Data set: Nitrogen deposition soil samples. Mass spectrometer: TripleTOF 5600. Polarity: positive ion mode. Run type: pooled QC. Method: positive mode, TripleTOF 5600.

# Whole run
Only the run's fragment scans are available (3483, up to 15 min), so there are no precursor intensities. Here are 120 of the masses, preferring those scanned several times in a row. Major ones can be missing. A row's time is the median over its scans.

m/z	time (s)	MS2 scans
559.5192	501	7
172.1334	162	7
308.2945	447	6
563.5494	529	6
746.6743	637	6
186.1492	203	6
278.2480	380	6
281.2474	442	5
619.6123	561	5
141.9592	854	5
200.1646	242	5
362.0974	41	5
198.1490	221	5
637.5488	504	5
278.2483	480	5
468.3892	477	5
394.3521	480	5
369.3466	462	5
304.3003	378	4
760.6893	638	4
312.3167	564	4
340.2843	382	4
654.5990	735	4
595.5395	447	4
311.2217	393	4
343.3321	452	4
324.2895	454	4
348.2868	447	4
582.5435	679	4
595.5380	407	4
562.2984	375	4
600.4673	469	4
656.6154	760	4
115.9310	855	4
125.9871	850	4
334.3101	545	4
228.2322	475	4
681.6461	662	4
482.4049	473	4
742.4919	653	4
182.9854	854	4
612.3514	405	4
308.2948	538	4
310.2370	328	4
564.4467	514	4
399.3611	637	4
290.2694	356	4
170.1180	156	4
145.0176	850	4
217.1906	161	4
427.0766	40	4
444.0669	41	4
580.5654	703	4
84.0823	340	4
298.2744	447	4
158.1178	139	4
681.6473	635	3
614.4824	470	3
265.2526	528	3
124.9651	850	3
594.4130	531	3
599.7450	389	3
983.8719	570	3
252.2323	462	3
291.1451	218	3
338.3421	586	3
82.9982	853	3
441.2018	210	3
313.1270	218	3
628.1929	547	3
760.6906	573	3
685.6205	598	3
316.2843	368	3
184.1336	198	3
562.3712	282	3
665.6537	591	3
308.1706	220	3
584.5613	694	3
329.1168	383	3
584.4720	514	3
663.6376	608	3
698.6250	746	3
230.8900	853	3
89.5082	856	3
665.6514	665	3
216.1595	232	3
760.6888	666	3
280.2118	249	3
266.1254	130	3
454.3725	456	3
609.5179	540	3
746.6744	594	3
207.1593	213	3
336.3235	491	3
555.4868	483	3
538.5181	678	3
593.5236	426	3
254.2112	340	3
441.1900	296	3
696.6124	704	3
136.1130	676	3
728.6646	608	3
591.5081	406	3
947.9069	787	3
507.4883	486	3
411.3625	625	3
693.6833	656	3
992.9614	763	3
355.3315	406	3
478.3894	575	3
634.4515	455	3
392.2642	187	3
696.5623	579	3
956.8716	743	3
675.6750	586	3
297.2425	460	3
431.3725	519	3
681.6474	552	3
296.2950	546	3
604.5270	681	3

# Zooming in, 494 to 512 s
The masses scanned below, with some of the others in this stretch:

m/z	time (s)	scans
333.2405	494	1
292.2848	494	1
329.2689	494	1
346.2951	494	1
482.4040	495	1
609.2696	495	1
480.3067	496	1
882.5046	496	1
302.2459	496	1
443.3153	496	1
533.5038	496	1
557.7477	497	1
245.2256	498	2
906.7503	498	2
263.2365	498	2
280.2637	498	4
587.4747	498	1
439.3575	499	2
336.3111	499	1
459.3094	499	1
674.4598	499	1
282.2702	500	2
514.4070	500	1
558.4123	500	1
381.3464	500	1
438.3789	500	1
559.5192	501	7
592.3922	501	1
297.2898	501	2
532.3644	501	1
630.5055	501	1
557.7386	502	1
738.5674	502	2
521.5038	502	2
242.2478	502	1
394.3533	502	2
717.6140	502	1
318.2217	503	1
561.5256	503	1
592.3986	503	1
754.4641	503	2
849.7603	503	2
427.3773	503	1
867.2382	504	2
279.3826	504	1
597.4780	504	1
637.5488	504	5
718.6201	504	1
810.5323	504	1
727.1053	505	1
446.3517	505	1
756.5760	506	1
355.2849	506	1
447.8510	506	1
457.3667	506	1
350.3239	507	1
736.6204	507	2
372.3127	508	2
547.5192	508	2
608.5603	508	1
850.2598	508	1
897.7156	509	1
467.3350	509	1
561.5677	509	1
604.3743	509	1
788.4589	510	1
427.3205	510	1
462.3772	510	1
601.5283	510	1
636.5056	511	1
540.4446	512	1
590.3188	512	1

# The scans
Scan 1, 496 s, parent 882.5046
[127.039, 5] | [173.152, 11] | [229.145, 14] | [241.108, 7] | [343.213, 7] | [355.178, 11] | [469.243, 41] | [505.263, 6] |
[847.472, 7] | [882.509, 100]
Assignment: Best ion formula, uncertain: C42H76NO18+.
Peak assignments: 882.509: precursor | 847.472: C42H71O17+ loss of H2O + NH3 | 505.263: C24H41O11+ | 355.178: C18H27O7+ | 343.213: C18H31O6+ | 241.108: C12H17O5+ | 229.145: C12H21O4+ | 173.152: C10H21O2+ | 127.039: C6H7O3+

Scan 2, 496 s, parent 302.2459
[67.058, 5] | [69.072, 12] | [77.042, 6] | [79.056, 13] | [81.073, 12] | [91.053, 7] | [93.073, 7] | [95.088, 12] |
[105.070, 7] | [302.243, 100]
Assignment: Ion formula C18H33NNaO+; adduct and structure open. Another ion of the same compound would help confirm this.

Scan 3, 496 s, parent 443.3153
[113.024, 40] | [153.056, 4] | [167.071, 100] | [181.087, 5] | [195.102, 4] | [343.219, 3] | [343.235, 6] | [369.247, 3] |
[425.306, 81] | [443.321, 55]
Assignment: [M+H]+ of C28H42O4; a weak lead is C=C1CCC2C(C)(CCC=C(C)C)C(O)CCC2(C)C1Cc1c(OC)oc(C)c(C)c1=O or something close to it. Likely class: Prenol lipids.
Structure candidates for C28H42O4 [M+H]+, most likely first: C=C1CCC2C(C)(CCC=C(C)C)C(O)CCC2(C)C1Cc1c(OC)oc(C)c(C)c1=O 0.38 | other 0.62
Peak assignments: 443.321: precursor | 425.306: C28H41O3+ loss of H2O | 195.102: C11H15O3+ | 181.087: C10H13O3+ | 167.071: C9H11O3+ | 113.024: C5H5O3+

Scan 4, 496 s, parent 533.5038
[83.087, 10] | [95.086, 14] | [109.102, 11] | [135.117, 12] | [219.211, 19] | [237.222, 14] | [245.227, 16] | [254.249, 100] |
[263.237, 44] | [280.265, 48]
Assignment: Formula candidates: C34H65N2O2+, score 0.51. If C34H65N2O2+: assigned ions: 280.265 C18H34NO+, 263.237 C18H31O+, 254.249 C16H32NO+, 245.227 C18H29+, 237.222 C16H29O+, 219.211 C16H27+, 135.117 C10H15+, 109.102 C8H13+, 95.086 C7H11+, 83.087 C6H11+. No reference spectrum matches.

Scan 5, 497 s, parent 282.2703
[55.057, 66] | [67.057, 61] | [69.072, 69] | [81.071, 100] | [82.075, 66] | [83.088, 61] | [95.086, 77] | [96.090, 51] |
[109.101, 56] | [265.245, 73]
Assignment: Ion formula C18H34NO+; adduct and structure open. What was isolated is the M+2 isotope of that ion.

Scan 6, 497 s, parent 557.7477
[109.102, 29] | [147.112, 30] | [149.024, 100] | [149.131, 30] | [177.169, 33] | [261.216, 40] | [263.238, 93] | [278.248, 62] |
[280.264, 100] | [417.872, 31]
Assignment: Fragments with one fitting formula: 147.112 C6H15N2O2+. No confident formula. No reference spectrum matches.

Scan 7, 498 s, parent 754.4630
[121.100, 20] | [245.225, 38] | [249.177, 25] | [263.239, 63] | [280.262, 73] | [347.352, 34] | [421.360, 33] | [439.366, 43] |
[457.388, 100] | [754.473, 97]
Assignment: No confident formula. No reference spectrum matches.

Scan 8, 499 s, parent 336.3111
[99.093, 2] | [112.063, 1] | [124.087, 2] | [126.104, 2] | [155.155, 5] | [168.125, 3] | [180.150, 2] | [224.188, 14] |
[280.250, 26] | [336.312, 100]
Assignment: Tentatively 2-N,2-N,4-N,4-N-tetrabutyl-1,3,5-triazine-2,4-diamine, CCCCN(CCCC)c1ncnc(N(CCCC)CCCC)n1 (C19H37N5, [M+H]+).
Structure candidates for C19H37N5 [M+H]+, most likely first: 2-N,2-N,4-N,4-N-tetrabutyl-1,3,5-triazine-2,4-diamine, CCCCN(CCCC)c1ncnc(N(CCCC)CCCC)n1 0.59 | CC(C)CN(CC(C)C)c1ncnc(N(CC(C)C)CC(C)C)n1 (in silico) 0.03 | other 0.38
Peak assignments: 336.312: precursor | 280.250: C15H30N5+ loss of C4H8 | 224.188: C11H22N5+ | 180.150: C10H18N3+ | 168.125: C7H14N5+ | 155.155: C9H19N2+ | 126.104: C6H12N3+ | 124.087: C6H10N3+ | 99.093: C5H11N2+

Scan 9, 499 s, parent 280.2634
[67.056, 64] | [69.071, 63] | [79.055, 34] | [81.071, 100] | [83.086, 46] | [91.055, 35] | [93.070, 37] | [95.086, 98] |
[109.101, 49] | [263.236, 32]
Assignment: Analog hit: FA 18:1 amide | [M+H]+ | delta -2.0157 | -H2. Likely C18H33NO, observed as [M+H]+. Most simply two fewer hydrogens (one more ring or double bond), position undetermined. The formula is firmer than the structure.
Peak assignments: 263.236: C18H31O+ loss of NH3 | 109.101: C8H13+ | 95.086: C7H11+ | 93.070: C7H9+ | 91.055: C7H7+ | 83.086: C6H11+ | 81.071: C6H9+ | 79.055: C6H7+ | 69.071: C5H9+ | 67.056: C5H7+

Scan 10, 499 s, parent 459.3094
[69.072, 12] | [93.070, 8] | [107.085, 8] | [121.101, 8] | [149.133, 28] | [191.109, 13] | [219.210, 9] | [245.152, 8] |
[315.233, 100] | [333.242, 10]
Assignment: [M+H]+ of C28H42O5; a weak lead is Chaxine B, CC(C)C(C)C=CC(C)C1CCC2C(=CC(=O)OC3(C)CCC(O)CC3=O)C(=O)CCC21C or something close to it. Likely class: Prenol lipids.
Structure candidates for C28H42O5 [M+H]+, most likely first: Chaxine B, CC(C)C(C)C=CC(C)C1CCC2C(=CC(=O)OC3(C)CCC(O)CC3=O)C(=O)CCC21C 0.41 | CC(C)C(C)C=CC(C)C1CCC2C(=CC(=O)OC3CCC(C)(O)C(=O)C3)C(=O)CCC21C 0.16 | other 0.43
Peak assignments: 333.242: C21H33O3+ | 315.233: C21H31O2+ | 245.152: C16H21O2+ | 219.210: C16H27+ | 191.109: C12H15O2+ | 149.133: C11H17+ | 121.101: C9H13+ | 107.085: C8H11+ | 93.070: C7H9+ | 69.072: C5H9+

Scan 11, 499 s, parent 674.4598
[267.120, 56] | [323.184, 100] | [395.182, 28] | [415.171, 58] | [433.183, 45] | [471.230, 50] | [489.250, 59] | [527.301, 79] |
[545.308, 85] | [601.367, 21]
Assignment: Tentatively CC(C)(C)c1cc(CCC(=O)OCC(CO)(CO)COC(=O)CCc2cc(C(C)(C)C)c(O)c(C(C)(C)C)c2)cc(C(C)(C)C)c1O (C39H60O8, [M+NH4]+). Likely class: Benzene and substituted derivatives.
Structure candidates for C39H60O8 [M+NH4]+, most likely first: CC(C)(C)c1cc(CCC(=O)OCC(CO)(CO)COC(=O)CCc2cc(C(C)(C)C)c(O)c(C(C)(C)C)c2)cc(C(C)(C)C)c1O 0.69 | other 0.31
Peak assignments: 545.308: C31H45O8+ | 489.250: C27H37O8+ | 433.183: C23H29O8+

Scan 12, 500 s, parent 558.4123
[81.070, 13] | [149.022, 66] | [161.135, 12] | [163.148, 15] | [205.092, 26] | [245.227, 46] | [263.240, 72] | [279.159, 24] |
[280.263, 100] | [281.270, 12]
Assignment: No confident formula. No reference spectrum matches.

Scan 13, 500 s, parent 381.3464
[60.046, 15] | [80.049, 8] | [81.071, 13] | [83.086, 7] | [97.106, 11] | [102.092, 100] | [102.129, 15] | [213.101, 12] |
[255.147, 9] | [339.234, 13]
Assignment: Fragments with one fitting formula: 102.129 C6H16N+, 83.086 C6H11+, 81.071 C6H9+, 60.046 C2H6NO+. Formula candidates: C23H45N2O2+, score 0.47. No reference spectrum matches.

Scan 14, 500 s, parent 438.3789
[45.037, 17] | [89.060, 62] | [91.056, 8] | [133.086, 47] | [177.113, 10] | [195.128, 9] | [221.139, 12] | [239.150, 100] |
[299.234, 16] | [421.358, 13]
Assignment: Likely formula C23H48O6 ([M+NH4]+, ion C23H52NO6+). Likely class: Organooxygen compounds.
Structure candidates for C23H48O6 [M+NH4]+, most likely first: 2-[2-[2-[2-(2-tridecoxyethoxy)ethoxy]ethoxy]ethoxy]ethanol, CCCCCCCCCCCCCOCCOCCOCCOCCOCCO 0.15 | CCCCCCCCCCCC(C)OCCOCCOCCOCCOCCO (in silico) 0.05 | other 0.80
Peak assignments: 421.358: C23H49O6+ loss of NH3 | 239.150: C10H23O6+ | 91.056: C7H7+

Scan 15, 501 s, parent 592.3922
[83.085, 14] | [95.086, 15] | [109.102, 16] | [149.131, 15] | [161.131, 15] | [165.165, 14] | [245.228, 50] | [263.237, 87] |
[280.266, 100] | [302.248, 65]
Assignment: Fragments with one fitting formula: 165.165 C12H21+, 83.085 C6H11+. No confident formula. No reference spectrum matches.

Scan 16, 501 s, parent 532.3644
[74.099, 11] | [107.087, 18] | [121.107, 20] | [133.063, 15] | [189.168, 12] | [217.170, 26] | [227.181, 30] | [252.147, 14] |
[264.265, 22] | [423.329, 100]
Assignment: Fragments with one fitting formula: 107.087 C8H11+. No confident formula. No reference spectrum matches.

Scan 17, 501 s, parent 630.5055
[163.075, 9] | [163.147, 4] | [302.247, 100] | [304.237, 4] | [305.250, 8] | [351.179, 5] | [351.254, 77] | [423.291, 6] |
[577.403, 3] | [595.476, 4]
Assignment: Formula candidates: C39H68NO5+, score 0.15. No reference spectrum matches.

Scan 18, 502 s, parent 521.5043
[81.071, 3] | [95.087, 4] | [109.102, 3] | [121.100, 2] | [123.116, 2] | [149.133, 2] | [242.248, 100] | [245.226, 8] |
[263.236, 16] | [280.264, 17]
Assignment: Formula candidates: C33H65N2O2+, score 0.42. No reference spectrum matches.

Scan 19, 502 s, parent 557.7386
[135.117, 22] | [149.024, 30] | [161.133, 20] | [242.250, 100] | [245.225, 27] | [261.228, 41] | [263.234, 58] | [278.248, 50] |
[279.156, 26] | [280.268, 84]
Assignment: No confident formula. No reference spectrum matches.

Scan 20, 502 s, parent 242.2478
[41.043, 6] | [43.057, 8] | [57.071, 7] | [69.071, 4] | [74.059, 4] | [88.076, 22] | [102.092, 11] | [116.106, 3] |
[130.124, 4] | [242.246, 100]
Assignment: [M+H]+ of C15H31NO; a weak lead is Pentadecanamide, CCCCCCCCCCCCCCC(N)=O or something close to it. Likely class: Fatty Acyls.
Structure candidates for C15H31NO [M+H]+, most likely first: Pentadecanamide, CCCCCCCCCCCCCCC(N)=O 0.29 | other 0.71
Peak assignments: 242.246: precursor | 130.124: C7H16NO+ | 116.106: C6H14NO+ | 102.092: C5H12NO+ | 88.076: C4H10NO+ | 74.059: C3H8NO+ | 69.071: C5H9+ | 57.071: C4H9+

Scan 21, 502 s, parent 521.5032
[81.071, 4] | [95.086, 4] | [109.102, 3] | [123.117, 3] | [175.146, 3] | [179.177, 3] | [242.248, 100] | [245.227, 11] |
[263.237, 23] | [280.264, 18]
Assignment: Formula candidates: C33H65N2O2+, score 0.34. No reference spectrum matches.

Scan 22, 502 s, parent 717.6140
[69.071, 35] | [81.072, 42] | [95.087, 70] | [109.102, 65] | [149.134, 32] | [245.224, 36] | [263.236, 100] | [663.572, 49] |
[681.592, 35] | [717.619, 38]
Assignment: Losses from the precursor: 2 H2O to 681.592. Fragments with one fitting formula: 149.134 C11H17+, 109.102 C8H13+, 95.087 C7H11+, 81.072 C6H9+, 69.071 C5H9+. No confident formula. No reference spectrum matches.

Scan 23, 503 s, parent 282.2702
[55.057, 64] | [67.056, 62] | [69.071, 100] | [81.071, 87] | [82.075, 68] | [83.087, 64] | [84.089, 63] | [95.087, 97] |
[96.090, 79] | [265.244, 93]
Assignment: Losses from the precursor: NH3 to 265.244. Fragments with one fitting formula: 81.071 C6H9+, 69.071 C5H9+, 67.056 C5H7+. No confident formula. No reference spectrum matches.

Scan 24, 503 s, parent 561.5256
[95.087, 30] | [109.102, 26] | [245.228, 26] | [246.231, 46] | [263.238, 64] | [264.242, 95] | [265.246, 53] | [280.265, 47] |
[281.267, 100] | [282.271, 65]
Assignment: Best ion formula, uncertain: C36H67N2O2+. What was isolated is the M+2 isotope of that ion.

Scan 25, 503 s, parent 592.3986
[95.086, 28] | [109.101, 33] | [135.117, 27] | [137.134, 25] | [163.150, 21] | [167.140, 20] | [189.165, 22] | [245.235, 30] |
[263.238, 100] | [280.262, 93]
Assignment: Fragments with one fitting formula: 163.150 C12H19+, 137.134 C10H17+. No confident formula. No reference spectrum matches.

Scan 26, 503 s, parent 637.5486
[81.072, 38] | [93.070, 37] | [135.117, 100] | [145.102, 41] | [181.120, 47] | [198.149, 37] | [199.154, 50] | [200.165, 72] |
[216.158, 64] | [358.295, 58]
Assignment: Best ion formula, uncertain: C38H73N2O5+. A better scan would help confirm this.
Peak assignments: 358.295: C20H40NO4+ | 216.158: C11H22NO3+ | 200.165: C11H22NO2+ | 198.149: C11H20NO2+ | 181.120: C6H17N2O4+ | 145.102: C11H13+ | 135.117: C10H15+ | 93.070: C7H9+ | 81.072: C6H9+

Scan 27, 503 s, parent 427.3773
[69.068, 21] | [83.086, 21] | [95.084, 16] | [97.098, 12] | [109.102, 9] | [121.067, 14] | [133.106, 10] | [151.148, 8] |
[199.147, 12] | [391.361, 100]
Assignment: Likely formula C26H50O4 ([M+H]+, ion C26H51O4+).
Structure candidates for C26H50O4 [M+H]+, most likely first: Hexacosanedioate, O=C(O)CCCCCCCCCCCCCCCCCCCCCCCCC(=O)O 0.34 | CCCCCCCCCCC(O)C1CCC(C2CCC(C(O)CCCCCC)O2)O1 0.03 | other 0.63
Peak assignments: 391.361: C26H47O2+ loss of 2 H2O | 199.147: C15H19+ | 151.148: C11H19+ | 109.102: C8H13+ | 95.084: C7H11+ | 83.086: C6H11+ | 69.068: C5H9+

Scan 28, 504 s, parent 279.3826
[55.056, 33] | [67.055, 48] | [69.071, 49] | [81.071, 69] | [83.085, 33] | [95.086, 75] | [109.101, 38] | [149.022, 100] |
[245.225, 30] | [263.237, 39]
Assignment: Fragments with one fitting formula: 69.071 C5H9+, 67.055 C5H7+, 55.056 C4H7+. No confident formula. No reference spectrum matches.

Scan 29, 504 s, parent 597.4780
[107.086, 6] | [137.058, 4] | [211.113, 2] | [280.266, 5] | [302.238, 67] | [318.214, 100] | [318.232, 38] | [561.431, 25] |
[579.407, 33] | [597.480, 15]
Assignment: Best ion formula, uncertain: C36H66KN2O2+. Another ion of the same compound would help confirm this.

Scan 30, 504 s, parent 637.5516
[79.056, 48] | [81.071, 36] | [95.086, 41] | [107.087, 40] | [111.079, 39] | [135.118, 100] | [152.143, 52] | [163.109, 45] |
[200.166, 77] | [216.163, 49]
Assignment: Best ion formula, uncertain: C38H73N2O5+. A better scan would help confirm this.
Peak assignments: 200.166: C11H22NO2+ | 163.109: C6H15N2O3+ | 152.143: C10H18N+ | 135.118: C10H15+ | 107.087: C8H11+ | 95.086: C7H11+ | 81.071: C6H9+ | 79.056: C6H7+

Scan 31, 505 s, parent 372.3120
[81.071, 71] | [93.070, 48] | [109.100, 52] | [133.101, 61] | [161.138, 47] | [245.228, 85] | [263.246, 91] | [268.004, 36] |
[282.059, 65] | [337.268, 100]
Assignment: Ion formula C21H42NO4+; adduct and structure open.

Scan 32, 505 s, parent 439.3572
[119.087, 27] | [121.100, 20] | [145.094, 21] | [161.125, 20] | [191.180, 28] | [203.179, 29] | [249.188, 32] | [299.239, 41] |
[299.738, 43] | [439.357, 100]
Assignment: Ion formula C30H47O2+; adduct and structure open. Likely class: Prenol lipids.
Peak assignments: 439.357: precursor | 299.239: C21H31O+ | 249.188: C16H25O2+ | 203.179: C15H23+ | 191.180: C14H23+ | 121.100: C9H13+ | 119.087: C9H11+

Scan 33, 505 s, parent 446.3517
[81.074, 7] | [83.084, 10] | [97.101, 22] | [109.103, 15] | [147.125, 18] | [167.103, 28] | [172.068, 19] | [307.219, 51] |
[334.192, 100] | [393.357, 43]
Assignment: Fragments with one fitting formula: 147.125 C5H15N4O+, 109.103 C8H13+, 97.101 C7H13+, 83.084 C6H11+. No confident formula. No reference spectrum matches.

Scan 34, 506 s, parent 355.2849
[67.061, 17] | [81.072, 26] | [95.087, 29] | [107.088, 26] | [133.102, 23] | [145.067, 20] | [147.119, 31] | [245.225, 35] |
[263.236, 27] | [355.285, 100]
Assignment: Likely formula C21H38O4 ([M+H]+, ion C21H39O4+).
Peak assignments: 355.285: precursor | 263.236: C18H31O+ loss of C3H8O3 | 245.225: C18H29+ | 133.102: C10H13+ | 107.088: C8H11+ | 95.087: C7H11+ | 81.072: C6H9+

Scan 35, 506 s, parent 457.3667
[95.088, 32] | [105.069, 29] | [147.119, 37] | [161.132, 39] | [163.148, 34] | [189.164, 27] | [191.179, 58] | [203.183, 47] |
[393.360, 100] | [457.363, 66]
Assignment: No confident formula. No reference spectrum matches.

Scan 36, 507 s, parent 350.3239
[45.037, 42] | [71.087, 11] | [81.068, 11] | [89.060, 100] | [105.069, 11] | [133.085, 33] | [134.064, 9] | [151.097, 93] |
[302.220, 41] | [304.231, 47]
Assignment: Likely formula C19H40O4 ([M+NH4]+, ion C19H44NO4+). Likely class: Organooxygen compounds.
Structure candidates for C19H40O4 [M+NH4]+, most likely first: 2-[2-(2-tridecoxyethoxy)ethoxy]ethanol, CCCCCCCCCCCCCOCCOCCOCCO 0.46 | 2-[2-[2-(11-methyldodecoxy)ethoxy]ethoxy]ethanol, CC(C)CCCCCCCCCCOCCOCCOCCO 0.04 | 1-[2-[2-(2-pentoxyethoxy)ethoxy]ethoxy]octane, CCCCCCCCOCCOCCOCCOCCCCC 0.04 | other 0.46
Peak assignments: 151.097: C6H15O4+ | 105.069: C8H9+ | 71.087: C5H11+

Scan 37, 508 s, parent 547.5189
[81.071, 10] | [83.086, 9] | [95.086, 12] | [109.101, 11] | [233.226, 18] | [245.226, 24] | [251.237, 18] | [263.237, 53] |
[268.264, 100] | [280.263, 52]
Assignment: Formula candidates: C35H67N2O2+, score 0.54. If C35H67N2O2+: peaks explained: 280.263 C18H34NO+, 268.264 C17H34NO+, 263.237 C18H31O+, 251.237 C17H31O+, 245.226 C18H29+, 233.226 C17H29+, 109.101 C8H13+, 95.086 C7H11+, 83.086 C6H11+, 81.071 C6H9+. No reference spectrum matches.

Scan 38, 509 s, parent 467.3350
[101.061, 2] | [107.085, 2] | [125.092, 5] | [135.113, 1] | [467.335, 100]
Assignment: Best ion formula, uncertain: C25H48NaO6+. Another ion of the same compound would help confirm this.

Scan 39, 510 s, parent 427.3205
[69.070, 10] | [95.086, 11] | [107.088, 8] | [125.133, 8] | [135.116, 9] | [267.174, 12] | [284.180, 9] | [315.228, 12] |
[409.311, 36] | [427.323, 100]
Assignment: Ion formula C28H43O3+; adduct and structure open.
Peak assignments: 427.323: precursor | 409.311: C28H41O2+ loss of H2O | 267.174: C19H23O+ | 135.116: C10H15+ | 125.133: C9H17+ | 95.086: C7H11+ | 69.070: C5H9+

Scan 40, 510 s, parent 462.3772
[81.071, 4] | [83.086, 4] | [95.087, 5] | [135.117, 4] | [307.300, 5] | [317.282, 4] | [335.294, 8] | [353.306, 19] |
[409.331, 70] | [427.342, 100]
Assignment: Probably MG 22:1;O2, C25H48O6, as [M+NH4]+.
Peak assignments: 427.342: C25H47O5+ loss of H2O + NH3 | 409.331: C25H45O4+ loss of 2 H2O + NH3 | 353.306: C22H41O3+ | 335.294: C22H39O2+ | 317.282: C22H37O+ | 95.087: C7H11+ | 83.086: C6H11+ | 81.071: C6H9+

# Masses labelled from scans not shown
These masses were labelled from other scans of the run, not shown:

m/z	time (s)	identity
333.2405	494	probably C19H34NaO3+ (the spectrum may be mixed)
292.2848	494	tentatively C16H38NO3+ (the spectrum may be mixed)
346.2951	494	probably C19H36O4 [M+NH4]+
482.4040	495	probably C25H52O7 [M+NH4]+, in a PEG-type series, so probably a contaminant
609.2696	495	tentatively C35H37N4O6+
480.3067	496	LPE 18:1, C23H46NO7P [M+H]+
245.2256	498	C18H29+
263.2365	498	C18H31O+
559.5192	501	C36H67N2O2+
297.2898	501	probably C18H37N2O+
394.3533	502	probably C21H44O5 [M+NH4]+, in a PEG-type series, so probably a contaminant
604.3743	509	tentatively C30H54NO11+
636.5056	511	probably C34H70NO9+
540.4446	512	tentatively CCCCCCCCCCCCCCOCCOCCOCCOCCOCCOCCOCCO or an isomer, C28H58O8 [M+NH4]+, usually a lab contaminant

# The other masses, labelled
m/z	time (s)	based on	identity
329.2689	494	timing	probably [M+H]+ of the molecule that gives 346.2951 (C19H36O4)
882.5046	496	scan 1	tentatively C42H76NO18+
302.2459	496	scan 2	probably C18H33NNaO+
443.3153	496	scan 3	tentatively C=C1CCC2C(C)(CCC=C(C)C)C(O)CCC2(C)C1Cc1c(OC)oc(C)c(C)c1=O or an isomer, C28H42O4 [M+H]+
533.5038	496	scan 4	unlabelled
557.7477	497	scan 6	unlabelled
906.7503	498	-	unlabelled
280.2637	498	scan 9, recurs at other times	probably C18H33NO [M+H]+ (perhaps background, or a peak's tail)
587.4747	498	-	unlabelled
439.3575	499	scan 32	C30H47O2+
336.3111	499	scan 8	tentatively 2-N,2-N,4-N,4-N-tetrabutyl-1,3,5-triazine-2,4-diamine, C19H37N5 [M+H]+, usually a lab contaminant
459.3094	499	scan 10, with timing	tentatively Chaxine B or an isomer, C28H42O5 [M+H]+, though it may just be [M+K]+ of the molecule that gives 438.3789 (C23H48O6)
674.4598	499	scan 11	tentatively CC(C)(C)c1cc(CCC(=O)OCC(CO)(CO)COC(=O)CCc2cc(C(C)(C)C)c(O)c(C(C)(C)C)c2)cc(C(C)(C)C)c1O, C39H60O8 [M+NH4]+, usually a lab contaminant
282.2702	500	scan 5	perhaps an isotope peak of C18H34NO+
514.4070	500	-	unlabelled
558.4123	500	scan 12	unlabelled
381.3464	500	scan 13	unlabelled
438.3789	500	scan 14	probably C23H48O6 [M+NH4]+
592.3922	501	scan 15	unlabelled
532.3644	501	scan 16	unlabelled
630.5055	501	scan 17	unlabelled
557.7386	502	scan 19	unlabelled
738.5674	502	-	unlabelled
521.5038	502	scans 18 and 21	unlabelled
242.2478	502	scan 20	tentatively Pentadecanamide or an isomer, C15H31NO [M+H]+
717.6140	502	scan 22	unlabelled
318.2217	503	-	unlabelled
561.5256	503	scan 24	perhaps an isotope peak of C36H67N2O2+
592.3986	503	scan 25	unlabelled
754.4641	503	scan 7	unlabelled
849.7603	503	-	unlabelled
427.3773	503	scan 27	probably C26H50O4 [M+H]+
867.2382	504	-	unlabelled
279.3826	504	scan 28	unlabelled
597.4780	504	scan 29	tentatively C36H66KN2O2+
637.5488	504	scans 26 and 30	tentatively C38H73N2O5+
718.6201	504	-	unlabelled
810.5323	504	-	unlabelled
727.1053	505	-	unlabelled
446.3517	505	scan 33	unlabelled
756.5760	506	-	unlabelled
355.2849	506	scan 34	probably C21H38O4 [M+H]+
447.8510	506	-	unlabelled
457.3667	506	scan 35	unlabelled
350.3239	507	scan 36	probably C19H40O4 [M+NH4]+, in a PEG-type series, so probably a contaminant
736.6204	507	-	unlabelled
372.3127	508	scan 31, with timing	probably [M+NH4]+ of the molecule that gives 355.2849 (C21H38O4)
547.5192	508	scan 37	unlabelled
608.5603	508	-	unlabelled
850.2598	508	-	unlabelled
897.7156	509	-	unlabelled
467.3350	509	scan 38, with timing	probably [M+Na]+ of the molecule that gives 462.3772 (likely MG 22:1;O2)
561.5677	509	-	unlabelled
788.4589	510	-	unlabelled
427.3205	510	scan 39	C28H43O3+
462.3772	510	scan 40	likely MG 22:1;O2, C25H48O6 [M+NH4]+
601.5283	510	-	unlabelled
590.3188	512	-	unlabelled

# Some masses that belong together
- At 494 s, 2 masses probably come from one molecule, C19H36O4: 346.2951 [M+NH4]+ and 329.2689 [M+H]+.
- At 506 s, 2 masses probably come from one molecule, C21H38O4: 355.2849 [M+H]+ and 372.3127 [M+NH4]+.
- At 510 s, 2 masses probably come from one molecule, likely MG 22:1;O2 (C25H48O6): 462.3772 [M+NH4]+ and 467.3350 [M+Na]+.